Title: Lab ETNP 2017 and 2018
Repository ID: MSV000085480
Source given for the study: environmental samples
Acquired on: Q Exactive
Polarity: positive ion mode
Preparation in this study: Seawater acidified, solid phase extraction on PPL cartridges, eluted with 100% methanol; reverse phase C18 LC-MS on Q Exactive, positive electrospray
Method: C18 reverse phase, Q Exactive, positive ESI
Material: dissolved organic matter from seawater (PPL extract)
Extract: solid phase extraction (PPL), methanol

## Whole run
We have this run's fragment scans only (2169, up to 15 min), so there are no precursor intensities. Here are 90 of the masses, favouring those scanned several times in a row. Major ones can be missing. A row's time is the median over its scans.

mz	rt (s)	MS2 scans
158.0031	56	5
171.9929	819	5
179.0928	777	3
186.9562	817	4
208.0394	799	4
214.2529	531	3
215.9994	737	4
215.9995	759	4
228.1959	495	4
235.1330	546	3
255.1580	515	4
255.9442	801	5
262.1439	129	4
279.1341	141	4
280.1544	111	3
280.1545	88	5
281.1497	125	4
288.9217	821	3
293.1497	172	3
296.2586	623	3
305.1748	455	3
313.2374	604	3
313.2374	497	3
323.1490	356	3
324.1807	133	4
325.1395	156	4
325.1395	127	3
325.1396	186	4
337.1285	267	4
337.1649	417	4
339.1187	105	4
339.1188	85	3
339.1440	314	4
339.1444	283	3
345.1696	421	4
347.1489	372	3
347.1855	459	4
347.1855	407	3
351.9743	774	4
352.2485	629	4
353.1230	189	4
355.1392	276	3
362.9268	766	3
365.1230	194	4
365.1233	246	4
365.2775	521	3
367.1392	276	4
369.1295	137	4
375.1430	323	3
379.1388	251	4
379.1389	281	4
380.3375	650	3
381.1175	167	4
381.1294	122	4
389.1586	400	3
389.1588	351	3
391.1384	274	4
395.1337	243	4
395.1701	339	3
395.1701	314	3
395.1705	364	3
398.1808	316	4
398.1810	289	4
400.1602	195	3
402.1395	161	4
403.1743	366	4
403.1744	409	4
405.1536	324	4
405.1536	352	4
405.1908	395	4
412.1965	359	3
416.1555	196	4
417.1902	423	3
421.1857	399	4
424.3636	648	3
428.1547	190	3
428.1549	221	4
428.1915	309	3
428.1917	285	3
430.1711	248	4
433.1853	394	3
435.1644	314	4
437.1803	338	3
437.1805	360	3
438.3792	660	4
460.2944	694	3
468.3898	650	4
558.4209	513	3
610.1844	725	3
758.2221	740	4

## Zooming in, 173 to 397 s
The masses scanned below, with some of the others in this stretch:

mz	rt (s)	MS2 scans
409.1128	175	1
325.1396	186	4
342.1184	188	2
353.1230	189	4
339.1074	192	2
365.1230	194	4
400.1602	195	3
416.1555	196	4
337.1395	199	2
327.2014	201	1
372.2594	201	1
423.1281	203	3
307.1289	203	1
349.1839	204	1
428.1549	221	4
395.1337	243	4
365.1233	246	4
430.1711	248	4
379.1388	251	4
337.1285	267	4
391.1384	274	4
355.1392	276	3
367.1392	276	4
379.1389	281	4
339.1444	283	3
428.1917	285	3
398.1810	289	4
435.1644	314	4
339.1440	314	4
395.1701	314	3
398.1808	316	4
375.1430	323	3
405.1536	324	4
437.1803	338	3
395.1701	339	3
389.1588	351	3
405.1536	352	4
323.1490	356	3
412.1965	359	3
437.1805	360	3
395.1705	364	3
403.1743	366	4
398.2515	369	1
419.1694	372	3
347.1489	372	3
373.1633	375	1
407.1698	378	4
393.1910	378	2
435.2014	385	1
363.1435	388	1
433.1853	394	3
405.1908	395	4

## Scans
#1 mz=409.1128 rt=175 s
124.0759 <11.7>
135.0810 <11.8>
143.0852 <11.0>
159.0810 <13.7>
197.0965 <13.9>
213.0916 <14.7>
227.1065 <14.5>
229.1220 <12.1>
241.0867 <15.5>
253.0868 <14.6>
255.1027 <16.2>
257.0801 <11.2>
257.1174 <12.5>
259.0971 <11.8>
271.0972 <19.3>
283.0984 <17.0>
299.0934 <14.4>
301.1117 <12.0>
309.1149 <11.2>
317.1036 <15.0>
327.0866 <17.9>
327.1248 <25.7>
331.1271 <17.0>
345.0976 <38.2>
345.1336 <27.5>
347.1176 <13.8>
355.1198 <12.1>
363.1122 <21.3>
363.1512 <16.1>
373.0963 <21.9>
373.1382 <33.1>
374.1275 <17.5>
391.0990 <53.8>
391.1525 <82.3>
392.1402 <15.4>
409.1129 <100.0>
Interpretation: Tentative composition C19H21O10+.

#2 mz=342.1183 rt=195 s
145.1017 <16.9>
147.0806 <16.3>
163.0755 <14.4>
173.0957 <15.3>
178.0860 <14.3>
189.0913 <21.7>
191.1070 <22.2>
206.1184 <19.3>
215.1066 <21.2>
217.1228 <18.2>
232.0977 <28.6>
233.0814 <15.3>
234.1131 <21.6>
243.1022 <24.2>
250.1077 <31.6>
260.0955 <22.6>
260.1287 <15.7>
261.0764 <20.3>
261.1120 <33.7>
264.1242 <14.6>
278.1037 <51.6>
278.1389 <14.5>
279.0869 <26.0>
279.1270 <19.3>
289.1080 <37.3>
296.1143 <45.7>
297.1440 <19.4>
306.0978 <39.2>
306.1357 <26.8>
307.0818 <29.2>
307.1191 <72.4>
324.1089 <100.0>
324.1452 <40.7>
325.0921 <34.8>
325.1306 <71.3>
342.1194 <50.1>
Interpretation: Ion C15H20NO8+, likely [M+H]+ of C15H19NO8; structure open. (p = 0.76).
Peak assignments:
m/z 145.1017 C11H13+
m/z 147.0806 C10H11O+
m/z 163.0755 C10H11O2+
m/z 173.0957 C12H13O+
m/z 178.0860 C10H12NO2+
m/z 189.0913 C12H13O2+
m/z 191.1070 C12H15O2+
m/z 206.1184 C12H16NO2+
m/z 215.1066 C14H15O2+
m/z 217.1228 C14H17O2+
m/z 232.0977 C13H14NO3+
m/z 233.0814 C13H13O4+
m/z 234.1131 C13H16NO3+
m/z 250.1077 C13H16NO4+
m/z 261.0764 C14H13O5+
m/z 264.1242 C14H18NO4+
m/z 279.0869 C14H15O6+
m/z 306.0978 C15H16NO6+
m/z 307.0818 C15H15O7+
m/z 324.1089 C15H18NO7+
m/z 325.0921 C15H17O8+
m/z 342.1194 C15H20NO8+ precursor

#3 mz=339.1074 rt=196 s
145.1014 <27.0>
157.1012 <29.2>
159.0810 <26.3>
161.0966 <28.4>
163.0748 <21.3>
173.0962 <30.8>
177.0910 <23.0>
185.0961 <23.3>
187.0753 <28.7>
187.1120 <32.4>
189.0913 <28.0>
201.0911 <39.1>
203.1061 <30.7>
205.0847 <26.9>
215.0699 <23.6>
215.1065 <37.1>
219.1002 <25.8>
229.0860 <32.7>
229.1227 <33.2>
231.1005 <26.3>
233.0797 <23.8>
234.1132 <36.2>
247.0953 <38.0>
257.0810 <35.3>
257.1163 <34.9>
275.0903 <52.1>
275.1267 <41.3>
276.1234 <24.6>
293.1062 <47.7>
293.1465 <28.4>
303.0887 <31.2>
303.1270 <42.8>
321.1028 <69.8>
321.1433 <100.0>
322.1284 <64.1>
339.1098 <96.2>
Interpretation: Tentative composition C16H19O8+. Possibly formed in the source.

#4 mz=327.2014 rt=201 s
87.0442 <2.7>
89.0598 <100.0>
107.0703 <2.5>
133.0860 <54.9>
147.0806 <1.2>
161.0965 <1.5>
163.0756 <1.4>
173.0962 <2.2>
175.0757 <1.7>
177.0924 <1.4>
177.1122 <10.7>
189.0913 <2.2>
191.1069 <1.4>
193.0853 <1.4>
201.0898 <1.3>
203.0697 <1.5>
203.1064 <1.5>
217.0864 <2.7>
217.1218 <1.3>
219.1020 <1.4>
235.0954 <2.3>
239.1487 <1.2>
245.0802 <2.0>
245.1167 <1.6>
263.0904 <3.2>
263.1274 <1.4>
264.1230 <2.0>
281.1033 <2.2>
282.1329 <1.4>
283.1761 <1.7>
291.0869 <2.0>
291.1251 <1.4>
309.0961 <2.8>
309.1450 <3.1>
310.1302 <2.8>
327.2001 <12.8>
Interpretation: [M+H]+ of C14H30O8; probably heptaethylene glycol, OCCOCCOCCOCCOCCOCCOCCO or a near isomer. (p = 0.70).
Peak assignments:
m/z 89.0598 C4H9O2+
m/z 133.0860 C6H13O3+
m/z 177.1122 C8H17O4+
m/z 327.2001 C14H31O8+ precursor
Ranked candidates for C14H30O8 [M+H]+:
heptaethylene glycol, OCCOCCOCCOCCOCCOCCOCCO 0.14
none of these 0.86

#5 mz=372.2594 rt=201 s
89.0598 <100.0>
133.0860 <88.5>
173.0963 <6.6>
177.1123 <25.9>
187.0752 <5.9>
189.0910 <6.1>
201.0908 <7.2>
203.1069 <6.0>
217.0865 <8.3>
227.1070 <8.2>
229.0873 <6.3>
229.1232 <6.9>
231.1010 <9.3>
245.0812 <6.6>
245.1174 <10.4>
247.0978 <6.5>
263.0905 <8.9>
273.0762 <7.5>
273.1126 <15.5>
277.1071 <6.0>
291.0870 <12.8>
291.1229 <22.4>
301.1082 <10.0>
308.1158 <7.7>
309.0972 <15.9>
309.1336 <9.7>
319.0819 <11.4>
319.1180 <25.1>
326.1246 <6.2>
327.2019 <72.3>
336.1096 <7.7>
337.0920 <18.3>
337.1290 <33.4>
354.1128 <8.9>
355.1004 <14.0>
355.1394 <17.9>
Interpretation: Ion C16H38NO8+, likely [M+NH4]+ of C16H34O8; structure open. This scan alone may not settle the call. (p = 0.84).
Peak assignments:
m/z 89.0598 C4H9O2+
m/z 133.0860 C6H13O3+
m/z 173.0963 C12H13O+
m/z 177.1123 C8H17O4+
m/z 189.0910 C12H13O2+
m/z 203.1069 C13H15O2+
m/z 327.2019 C14H31O8+

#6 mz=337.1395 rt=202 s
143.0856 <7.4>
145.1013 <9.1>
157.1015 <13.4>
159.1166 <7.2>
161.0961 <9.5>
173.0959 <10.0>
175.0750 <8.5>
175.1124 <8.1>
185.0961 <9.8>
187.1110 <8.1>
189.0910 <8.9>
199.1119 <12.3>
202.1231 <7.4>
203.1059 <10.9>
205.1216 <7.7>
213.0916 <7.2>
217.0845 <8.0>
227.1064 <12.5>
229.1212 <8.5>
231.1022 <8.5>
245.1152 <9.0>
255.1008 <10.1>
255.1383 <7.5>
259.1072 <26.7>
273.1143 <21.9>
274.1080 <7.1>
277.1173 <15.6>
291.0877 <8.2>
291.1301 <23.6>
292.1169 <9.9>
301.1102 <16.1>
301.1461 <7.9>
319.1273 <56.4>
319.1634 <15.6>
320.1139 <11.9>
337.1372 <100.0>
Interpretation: Neutral losses: NH3 to 320.1139, C2H4O2 to 277.1173. Fragments with one fitting formula: 173.0959 C12H13O+, 159.1166 C12H15+, 157.1015 C12H13+, 145.1013 C11H13+, 143.0856 C11H11+.

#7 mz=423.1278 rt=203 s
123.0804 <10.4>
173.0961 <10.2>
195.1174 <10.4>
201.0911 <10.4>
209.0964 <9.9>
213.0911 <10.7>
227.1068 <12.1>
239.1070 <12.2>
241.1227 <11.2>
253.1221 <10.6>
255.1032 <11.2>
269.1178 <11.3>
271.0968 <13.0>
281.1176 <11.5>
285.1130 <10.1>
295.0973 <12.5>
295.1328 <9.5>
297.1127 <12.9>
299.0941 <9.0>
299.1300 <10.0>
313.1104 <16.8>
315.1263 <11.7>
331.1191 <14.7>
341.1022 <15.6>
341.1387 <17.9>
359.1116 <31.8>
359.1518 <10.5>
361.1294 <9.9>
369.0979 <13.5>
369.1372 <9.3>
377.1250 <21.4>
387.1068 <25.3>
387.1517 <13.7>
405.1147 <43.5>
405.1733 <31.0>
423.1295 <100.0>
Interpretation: Tentative composition C20H23O10+. This scan alone may not settle the call. (p = 0.72).
Peak assignments:
m/z 123.0804 C8H11O+
m/z 173.0961 C12H13O+
m/z 195.1174 C15H15+
m/z 201.0911 C13H13O2+
m/z 209.0964 C15H13O+
m/z 213.0911 C14H13O2+
m/z 227.1068 C15H15O2+
m/z 239.1070 C16H15O2+
m/z 241.1227 C16H17O2+
m/z 253.1221 C17H17O2+
m/z 269.1178 C17H17O3+
m/z 271.0968 C16H15O4+
m/z 281.1176 C18H17O3+
m/z 285.1130 C17H17O4+
m/z 295.0973 C18H15O4+
m/z 297.1127 C18H17O4+
m/z 341.1022 C19H17O6+
m/z 361.1294 C19H21O7+
m/z 369.0979 C20H17O7+
m/z 387.1068 C20H19O8+
m/z 423.1295 C20H23O10+ precursor

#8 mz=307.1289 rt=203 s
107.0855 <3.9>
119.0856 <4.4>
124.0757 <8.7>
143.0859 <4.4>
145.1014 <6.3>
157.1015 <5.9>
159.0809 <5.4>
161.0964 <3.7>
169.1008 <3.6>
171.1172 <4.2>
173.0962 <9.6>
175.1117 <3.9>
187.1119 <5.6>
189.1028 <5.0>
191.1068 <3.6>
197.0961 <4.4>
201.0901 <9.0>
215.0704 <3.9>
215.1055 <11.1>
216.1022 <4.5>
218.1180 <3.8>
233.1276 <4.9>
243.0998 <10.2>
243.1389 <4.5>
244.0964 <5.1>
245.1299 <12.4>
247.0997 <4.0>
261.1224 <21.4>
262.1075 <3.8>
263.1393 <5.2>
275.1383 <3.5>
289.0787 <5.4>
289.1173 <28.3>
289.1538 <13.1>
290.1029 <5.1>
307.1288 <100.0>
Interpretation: Tentative composition C15H19N2O5+. (p = 0.84).
Peak assignments:
m/z 107.0855 C8H11+
m/z 119.0856 C9H11+
m/z 124.0757 C7H10NO+
m/z 143.0859 C11H11+
m/z 145.1014 C11H13+
m/z 157.1015 C12H13+
m/z 159.0809 C11H11O+
m/z 161.0964 C11H13O+
m/z 169.1008 C13H13+
m/z 171.1172 C13H15+
m/z 173.0962 C12H13O+
m/z 175.1117 C12H15O+
m/z 187.1119 C13H15O+
m/z 189.1028 C11H13N2O+
m/z 191.1068 C12H15O2+
m/z 197.0961 C14H13O+
m/z 215.0704 C13H11O3+
m/z 216.1022 C13H14NO2+
m/z 218.1180 C13H16NO2+
m/z 244.0964 C14H14NO3+
m/z 262.1075 C14H16NO4+
m/z 263.1393 C14H19N2O3+
m/z 290.1029 C15H16NO5+
m/z 307.1288 C15H19N2O5+ precursor
Ranked candidates for C15H18N2O5 [M+H]+:
COc1ccc(CCN2C(=O)NC(CCC(=O)O)C2=O)cc1 0.29
none of these 0.71

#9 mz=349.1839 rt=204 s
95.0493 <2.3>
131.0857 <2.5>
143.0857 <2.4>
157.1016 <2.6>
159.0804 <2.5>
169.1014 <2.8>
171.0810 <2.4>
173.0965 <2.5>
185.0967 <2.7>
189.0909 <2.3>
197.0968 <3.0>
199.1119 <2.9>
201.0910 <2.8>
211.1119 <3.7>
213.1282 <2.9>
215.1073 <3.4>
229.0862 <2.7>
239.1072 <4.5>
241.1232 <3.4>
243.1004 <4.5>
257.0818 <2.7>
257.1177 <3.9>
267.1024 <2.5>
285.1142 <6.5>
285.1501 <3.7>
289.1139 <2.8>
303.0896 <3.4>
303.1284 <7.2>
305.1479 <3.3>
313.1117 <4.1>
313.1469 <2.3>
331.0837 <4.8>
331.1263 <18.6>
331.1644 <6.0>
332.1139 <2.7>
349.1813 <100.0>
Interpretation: Appears at about the same time as scan 4, and together they fit one molecule, C14H30O8, as [M+H]+ there and [M+Na]+ here. Without that clue: Fragments with one fitting formula: 169.1014 C13H13+, 157.1016 C12H13+, 143.0857 C11H11+, 131.0857 C10H11+, 95.0493 C6H7O+.

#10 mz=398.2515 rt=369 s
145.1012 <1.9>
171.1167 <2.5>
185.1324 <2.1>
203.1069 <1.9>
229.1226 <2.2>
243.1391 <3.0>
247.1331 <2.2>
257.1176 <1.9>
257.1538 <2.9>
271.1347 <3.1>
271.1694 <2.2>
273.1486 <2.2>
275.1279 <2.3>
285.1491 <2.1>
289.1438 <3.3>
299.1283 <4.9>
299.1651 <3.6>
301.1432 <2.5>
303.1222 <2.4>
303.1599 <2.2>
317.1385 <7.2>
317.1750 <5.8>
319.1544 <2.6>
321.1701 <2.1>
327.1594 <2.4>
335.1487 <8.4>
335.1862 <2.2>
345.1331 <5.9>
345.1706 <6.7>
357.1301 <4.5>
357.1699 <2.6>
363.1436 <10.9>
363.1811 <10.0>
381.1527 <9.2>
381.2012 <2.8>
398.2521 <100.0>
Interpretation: Ion formula C19H37NNaO6+; adduct and structure open. This ion alone may not settle the call.

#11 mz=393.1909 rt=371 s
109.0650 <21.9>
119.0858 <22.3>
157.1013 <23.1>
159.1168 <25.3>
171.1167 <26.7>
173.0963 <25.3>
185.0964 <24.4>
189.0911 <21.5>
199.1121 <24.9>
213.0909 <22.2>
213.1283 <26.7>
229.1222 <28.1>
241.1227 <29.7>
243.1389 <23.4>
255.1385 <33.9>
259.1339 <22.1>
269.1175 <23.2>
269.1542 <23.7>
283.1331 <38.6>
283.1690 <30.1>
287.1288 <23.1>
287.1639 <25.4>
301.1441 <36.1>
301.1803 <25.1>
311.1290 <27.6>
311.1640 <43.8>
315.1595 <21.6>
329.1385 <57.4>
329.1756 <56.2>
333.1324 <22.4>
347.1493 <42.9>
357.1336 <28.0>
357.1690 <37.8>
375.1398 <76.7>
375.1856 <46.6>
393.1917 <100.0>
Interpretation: Ion C21H29O7+, likely [M+H]+ of C21H28O7; structure open. (p = 0.87).
Peak assignments:
m/z 109.0650 C7H9O+
m/z 119.0858 C9H11+
m/z 157.1013 C12H13+
m/z 159.1168 C12H15+
m/z 171.1167 C13H15+
m/z 173.0963 C12H13O+
m/z 185.0964 C13H13O+
m/z 189.0911 C12H13O2+
m/z 199.1121 C14H15O+
m/z 213.0909 C14H13O2+
m/z 213.1283 C15H17O+
m/z 229.1222 C15H17O2+
m/z 241.1227 C16H17O2+
m/z 243.1389 C16H19O2+
m/z 255.1385 C17H19O2+
m/z 259.1339 C16H19O3+
m/z 269.1542 C18H21O2+
m/z 283.1331 C18H19O3+
m/z 283.1690 C19H23O2+
m/z 287.1288 C17H19O4+
m/z 287.1639 C18H23O3+
m/z 301.1441 C18H21O4+
m/z 301.1803 C19H25O3+
m/z 311.1290 C19H19O4+
m/z 311.1640 C20H23O3+
m/z 315.1595 C19H23O4+
m/z 329.1385 C19H21O5+
m/z 329.1756 C20H25O4+
m/z 347.1493 C19H23O6+
m/z 357.1690 C21H25O5+
m/z 393.1917 C21H29O7+ precursor

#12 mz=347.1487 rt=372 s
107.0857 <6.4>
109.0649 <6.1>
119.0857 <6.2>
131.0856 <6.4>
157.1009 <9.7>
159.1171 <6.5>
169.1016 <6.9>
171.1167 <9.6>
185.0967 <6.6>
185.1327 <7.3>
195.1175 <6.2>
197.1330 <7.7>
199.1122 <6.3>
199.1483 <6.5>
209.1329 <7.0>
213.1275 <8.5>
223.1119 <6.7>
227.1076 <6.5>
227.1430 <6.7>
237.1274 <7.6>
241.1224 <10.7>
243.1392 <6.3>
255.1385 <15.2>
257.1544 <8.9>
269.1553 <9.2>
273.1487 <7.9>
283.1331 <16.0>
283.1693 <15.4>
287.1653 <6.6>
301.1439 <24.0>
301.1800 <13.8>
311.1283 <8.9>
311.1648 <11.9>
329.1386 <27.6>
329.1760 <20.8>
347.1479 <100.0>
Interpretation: Ion C19H23O6+, likely [M+H]+ of C19H22O6; structure open. (p = 0.76).
Peak assignments:
m/z 107.0857 C8H11+
m/z 109.0649 C7H9O+
m/z 119.0857 C9H11+
m/z 131.0856 C10H11+
m/z 157.1009 C12H13+
m/z 159.1171 C12H15+
m/z 169.1016 C13H13+
m/z 171.1167 C13H15+
m/z 185.0967 C13H13O+
m/z 185.1327 C14H17+
m/z 195.1175 C15H15+
m/z 197.1330 C15H17+
m/z 199.1122 C14H15O+
m/z 199.1483 C15H19+
m/z 209.1329 C16H17+
m/z 213.1275 C15H17O+
m/z 223.1119 C16H15O+
m/z 227.1076 C15H15O2+
m/z 227.1430 C16H19O+
m/z 237.1274 C17H17O+
m/z 241.1224 C16H17O2+
m/z 255.1385 C17H19O2+
m/z 257.1544 C17H21O2+
m/z 273.1487 C17H21O3+
m/z 283.1331 C18H19O3+
m/z 301.1439 C18H21O4+
m/z 311.1283 C19H19O4+
m/z 329.1386 C19H21O5+
m/z 347.1479 C19H23O6+ precursor
Ranked candidates for C19H22O6 [M+H]+:
Gibberellic acid, C=C1CC23CC1(O)CCC2C12C=CC(O)C(C)(C(=O)O1)C2C3C(=O)O 0.17
Ponalactone A, CC(C)C1OC(=O)C=C2C1=CC1OC(=O)C3(C)C(O)C4OC4C2(C)C13 0.06
none of these 0.77

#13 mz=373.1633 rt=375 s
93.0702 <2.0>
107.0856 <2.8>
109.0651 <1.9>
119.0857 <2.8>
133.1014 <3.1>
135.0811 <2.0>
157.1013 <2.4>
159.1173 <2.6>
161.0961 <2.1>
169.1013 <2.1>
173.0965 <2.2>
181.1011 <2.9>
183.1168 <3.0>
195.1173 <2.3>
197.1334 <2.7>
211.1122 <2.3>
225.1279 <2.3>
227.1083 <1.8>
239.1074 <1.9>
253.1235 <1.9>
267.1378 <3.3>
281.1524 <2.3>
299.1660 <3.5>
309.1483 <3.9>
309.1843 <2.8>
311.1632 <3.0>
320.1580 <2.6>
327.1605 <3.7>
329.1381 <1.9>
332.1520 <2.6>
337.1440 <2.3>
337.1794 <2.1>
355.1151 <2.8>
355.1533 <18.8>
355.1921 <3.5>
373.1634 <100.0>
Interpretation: Tentative composition C19H26NaO6+. This scan alone may not settle the call.

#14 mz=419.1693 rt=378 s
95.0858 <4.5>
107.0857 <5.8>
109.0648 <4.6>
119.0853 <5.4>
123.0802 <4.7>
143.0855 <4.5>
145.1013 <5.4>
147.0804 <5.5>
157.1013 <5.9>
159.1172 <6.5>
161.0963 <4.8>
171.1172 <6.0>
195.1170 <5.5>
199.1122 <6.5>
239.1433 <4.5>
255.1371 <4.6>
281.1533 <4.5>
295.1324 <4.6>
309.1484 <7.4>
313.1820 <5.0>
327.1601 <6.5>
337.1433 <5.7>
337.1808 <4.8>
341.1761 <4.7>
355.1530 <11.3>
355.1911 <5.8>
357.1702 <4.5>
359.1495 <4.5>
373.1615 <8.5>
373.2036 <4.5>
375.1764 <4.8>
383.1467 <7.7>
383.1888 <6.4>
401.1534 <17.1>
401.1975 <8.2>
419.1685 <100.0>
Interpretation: Tentative composition C22H27O8+. This scan alone may not settle the call. (p = 0.89).
Peak assignments:
m/z 95.0858 C7H11+
m/z 107.0857 C8H11+
m/z 109.0648 C7H9O+
m/z 119.0853 C9H11+
m/z 123.0802 C8H11O+
m/z 143.0855 C11H11+
m/z 145.1013 C11H13+
m/z 147.0804 C10H11O+
m/z 157.1013 C12H13+
m/z 159.1172 C12H15+
m/z 161.0963 C11H13O+
m/z 171.1172 C13H15+
m/z 195.1170 C15H15+
m/z 199.1122 C14H15O+
m/z 239.1433 C17H19O+
m/z 281.1533 C19H21O2+
m/z 295.1324 C19H19O3+
m/z 309.1484 C20H21O3+
m/z 327.1601 C20H23O4+
m/z 337.1433 C21H21O4+
m/z 357.1702 C21H25O5+
m/z 359.1495 C20H23O6+
m/z 419.1685 C22H27O8+ precursor

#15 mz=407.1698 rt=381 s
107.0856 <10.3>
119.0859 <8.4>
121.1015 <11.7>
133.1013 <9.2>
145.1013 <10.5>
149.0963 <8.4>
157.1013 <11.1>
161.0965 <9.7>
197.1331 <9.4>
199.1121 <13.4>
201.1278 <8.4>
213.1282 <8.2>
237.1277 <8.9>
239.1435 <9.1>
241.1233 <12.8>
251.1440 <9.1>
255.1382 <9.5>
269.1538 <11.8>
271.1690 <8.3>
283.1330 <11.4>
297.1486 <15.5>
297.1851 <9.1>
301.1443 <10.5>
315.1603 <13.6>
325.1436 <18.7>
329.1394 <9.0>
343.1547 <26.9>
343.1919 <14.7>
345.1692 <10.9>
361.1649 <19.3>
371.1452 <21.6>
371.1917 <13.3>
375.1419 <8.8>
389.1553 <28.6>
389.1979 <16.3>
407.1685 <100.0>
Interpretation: Ion C21H27O8+, likely [M+H]+ of C21H26O8; structure open. (p = 0.83).
Peak assignments:
m/z 107.0856 C8H11+
m/z 119.0859 C9H11+
m/z 121.1015 C9H13+
m/z 133.1013 C10H13+
m/z 145.1013 C11H13+
m/z 149.0963 C10H13O+
m/z 157.1013 C12H13+
m/z 161.0965 C11H13O+
m/z 197.1331 C15H17+
m/z 199.1121 C14H15O+
m/z 201.1278 C14H17O+
m/z 213.1282 C15H17O+
m/z 237.1277 C17H17O+
m/z 239.1435 C17H19O+
m/z 241.1233 C16H17O2+
m/z 251.1440 C18H19O+
m/z 255.1382 C17H19O2+
m/z 269.1538 C18H21O2+
m/z 271.1690 C18H23O2+
m/z 283.1330 C18H19O3+
m/z 297.1486 C19H21O3+
m/z 301.1443 C18H21O4+
m/z 315.1603 C19H23O4+
m/z 325.1436 C20H21O4+
m/z 329.1394 C19H21O5+
m/z 343.1547 C20H23O5+
m/z 345.1692 C20H25O5+
m/z 361.1649 C20H25O6+
m/z 407.1685 C21H27O8+ precursor

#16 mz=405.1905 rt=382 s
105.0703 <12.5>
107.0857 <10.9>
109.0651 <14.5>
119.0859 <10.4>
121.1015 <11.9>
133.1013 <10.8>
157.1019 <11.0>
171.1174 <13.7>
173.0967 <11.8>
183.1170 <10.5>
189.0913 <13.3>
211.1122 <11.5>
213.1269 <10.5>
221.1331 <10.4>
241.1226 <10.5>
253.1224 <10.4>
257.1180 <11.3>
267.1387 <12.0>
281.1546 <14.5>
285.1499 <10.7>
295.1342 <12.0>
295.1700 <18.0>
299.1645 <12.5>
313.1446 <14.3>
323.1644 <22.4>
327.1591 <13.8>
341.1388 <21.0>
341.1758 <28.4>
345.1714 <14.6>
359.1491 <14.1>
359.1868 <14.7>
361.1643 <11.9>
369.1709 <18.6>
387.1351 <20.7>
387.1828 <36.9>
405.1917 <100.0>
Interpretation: Ion C22H29O7+, likely [M+H]+ of C22H28O7; structure open. (p = 0.83).
Peak assignments:
m/z 105.0703 C8H9+
m/z 107.0857 C8H11+
m/z 109.0651 C7H9O+
m/z 119.0859 C9H11+
m/z 121.1015 C9H13+
m/z 133.1013 C10H13+
m/z 157.1019 C12H13+
m/z 171.1174 C13H15+
m/z 173.0967 C12H13O+
m/z 183.1170 C14H15+
m/z 189.0913 C12H13O2+
m/z 211.1122 C15H15O+
m/z 213.1269 C15H17O+
m/z 221.1331 C17H17+
m/z 241.1226 C16H17O2+
m/z 253.1224 C17H17O2+
m/z 257.1180 C16H17O3+
m/z 267.1387 C18H19O2+
m/z 281.1546 C19H21O2+
m/z 295.1700 C20H23O2+
m/z 299.1645 C19H23O3+
m/z 313.1446 C19H21O4+
m/z 323.1644 C21H23O3+
m/z 327.1591 C20H23O4+
m/z 341.1388 C20H21O5+
m/z 341.1758 C21H25O4+
m/z 359.1491 C20H23O6+
m/z 361.1643 C20H25O6+
m/z 369.1709 C22H25O5+
m/z 405.1917 C22H29O7+ precursor

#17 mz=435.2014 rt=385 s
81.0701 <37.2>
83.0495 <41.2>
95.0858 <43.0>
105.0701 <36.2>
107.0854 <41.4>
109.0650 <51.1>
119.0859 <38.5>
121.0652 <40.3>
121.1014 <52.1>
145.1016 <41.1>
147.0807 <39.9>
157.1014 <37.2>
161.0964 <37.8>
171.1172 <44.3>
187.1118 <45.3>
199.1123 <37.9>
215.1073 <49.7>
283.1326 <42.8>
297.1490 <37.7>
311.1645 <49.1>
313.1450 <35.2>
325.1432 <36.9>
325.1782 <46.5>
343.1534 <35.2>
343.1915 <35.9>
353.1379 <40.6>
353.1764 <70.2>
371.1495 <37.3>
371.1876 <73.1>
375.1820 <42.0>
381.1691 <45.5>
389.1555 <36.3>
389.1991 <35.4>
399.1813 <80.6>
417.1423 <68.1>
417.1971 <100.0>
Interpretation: Ion C23H31O8+, likely [M+H]+ of C23H30O8; structure open. (p = 0.81).
Peak assignments:
m/z 81.0701 C6H9+
m/z 83.0495 C5H7O+
m/z 95.0858 C7H11+
m/z 105.0701 C8H9+
m/z 107.0854 C8H11+
m/z 109.0650 C7H9O+
m/z 119.0859 C9H11+
m/z 121.0652 C8H9O+
m/z 121.1014 C9H13+
m/z 145.1016 C11H13+
m/z 147.0807 C10H11O+
m/z 157.1014 C12H13+
m/z 161.0964 C11H13O+
m/z 171.1172 C13H15+
m/z 187.1118 C13H15O+
m/z 199.1123 C14H15O+
m/z 215.1073 C14H15O2+
m/z 283.1326 C18H19O3+
m/z 297.1490 C19H21O3+
m/z 311.1645 C20H23O3+
m/z 325.1432 C20H21O4+
m/z 343.1534 C20H23O5+
m/z 343.1915 C21H27O4+
m/z 353.1379 C21H21O5+
m/z 371.1495 C21H23O6+
m/z 381.1691 C23H25O5+
m/z 399.1813 C23H27O6+

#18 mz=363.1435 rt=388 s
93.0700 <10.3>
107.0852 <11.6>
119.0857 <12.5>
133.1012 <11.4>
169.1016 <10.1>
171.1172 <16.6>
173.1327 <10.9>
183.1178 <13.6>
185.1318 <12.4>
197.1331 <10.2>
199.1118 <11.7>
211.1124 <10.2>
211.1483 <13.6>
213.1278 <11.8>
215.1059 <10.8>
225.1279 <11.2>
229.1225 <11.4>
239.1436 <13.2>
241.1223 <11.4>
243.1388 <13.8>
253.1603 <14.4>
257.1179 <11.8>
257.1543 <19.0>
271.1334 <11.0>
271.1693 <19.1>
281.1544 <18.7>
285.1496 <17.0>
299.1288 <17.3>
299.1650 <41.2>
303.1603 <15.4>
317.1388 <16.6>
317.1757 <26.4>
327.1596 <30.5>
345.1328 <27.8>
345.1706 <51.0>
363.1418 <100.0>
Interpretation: Neutral losses: H2O to 345.1328, CH2O2 to 317.1388. Fragments with one fitting formula: 173.1327 C13H17+, 171.1172 C13H15+, 169.1016 C13H13+, 133.1012 C10H13+, 119.0857 C9H11+, 107.0852 C8H11+, 93.0700 C7H9+.

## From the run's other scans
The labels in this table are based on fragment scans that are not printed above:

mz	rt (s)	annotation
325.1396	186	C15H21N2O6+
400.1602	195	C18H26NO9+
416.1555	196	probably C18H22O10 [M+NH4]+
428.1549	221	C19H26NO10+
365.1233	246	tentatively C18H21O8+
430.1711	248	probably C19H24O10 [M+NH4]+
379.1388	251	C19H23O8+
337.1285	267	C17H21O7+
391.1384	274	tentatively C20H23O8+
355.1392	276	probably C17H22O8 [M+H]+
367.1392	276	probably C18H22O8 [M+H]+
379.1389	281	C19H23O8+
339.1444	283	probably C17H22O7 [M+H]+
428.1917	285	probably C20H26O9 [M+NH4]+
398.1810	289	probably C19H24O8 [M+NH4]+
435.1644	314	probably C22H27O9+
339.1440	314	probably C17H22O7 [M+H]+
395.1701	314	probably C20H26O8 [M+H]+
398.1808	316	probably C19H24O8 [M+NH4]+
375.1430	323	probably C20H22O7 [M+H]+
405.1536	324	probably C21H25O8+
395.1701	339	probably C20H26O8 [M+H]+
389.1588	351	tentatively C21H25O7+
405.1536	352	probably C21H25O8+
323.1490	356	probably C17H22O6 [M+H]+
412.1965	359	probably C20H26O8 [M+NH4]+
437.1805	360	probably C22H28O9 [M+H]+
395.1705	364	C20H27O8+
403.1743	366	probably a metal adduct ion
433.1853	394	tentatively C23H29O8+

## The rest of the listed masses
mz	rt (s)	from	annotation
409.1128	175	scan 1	tentatively C19H21O10+
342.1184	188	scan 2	probably C15H19NO8 [M+H]+
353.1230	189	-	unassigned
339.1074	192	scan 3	tentatively C16H19O8+
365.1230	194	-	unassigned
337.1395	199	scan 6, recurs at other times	unassigned (perhaps background, or a peak's tail)
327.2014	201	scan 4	likely heptaethylene glycol or an isomer, C14H30O8 [M+H]+, usually a lab contaminant
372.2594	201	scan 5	probably C16H34O8 [M+NH4]+
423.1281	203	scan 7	tentatively C20H23O10+
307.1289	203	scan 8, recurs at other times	tentatively C15H19N2O5+ (perhaps background, or a peak's tail)
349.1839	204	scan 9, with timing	probably [M+Na]+ of the molecule that gives 327.2014 (likely heptaethylene glycol or an isomer), usually a lab contaminant
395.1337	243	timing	probably [M+H-H2O]+ of the molecule that gives 430.1711 (C19H24O10)
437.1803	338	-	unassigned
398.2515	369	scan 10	probably C19H37NNaO6+
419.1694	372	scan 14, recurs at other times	tentatively C22H27O8+ (perhaps background, or a peak's tail)
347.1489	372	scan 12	probably C19H22O6 [M+H]+
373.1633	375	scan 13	tentatively C19H26NaO6+
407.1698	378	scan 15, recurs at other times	probably C21H26O8 [M+H]+ (perhaps background, or a peak's tail)
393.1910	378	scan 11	probably C21H28O7 [M+H]+
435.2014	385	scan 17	probably C23H30O8 [M+H]+
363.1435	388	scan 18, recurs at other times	unassigned (perhaps background, or a peak's tail)
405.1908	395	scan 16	probably C22H28O7 [M+H]+

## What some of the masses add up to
- At 201 s, 2 masses probably come from one molecule, likely heptaethylene glycol or an isomer (C14H30O8), usually a lab contaminant: 327.2014 [M+H]+ and 349.1839 [M+Na]+.
- At 248 s, 2 masses probably come from one molecule, C19H24O10: 430.1711 [M+NH4]+ and 395.1337 [M+H-H2O]+.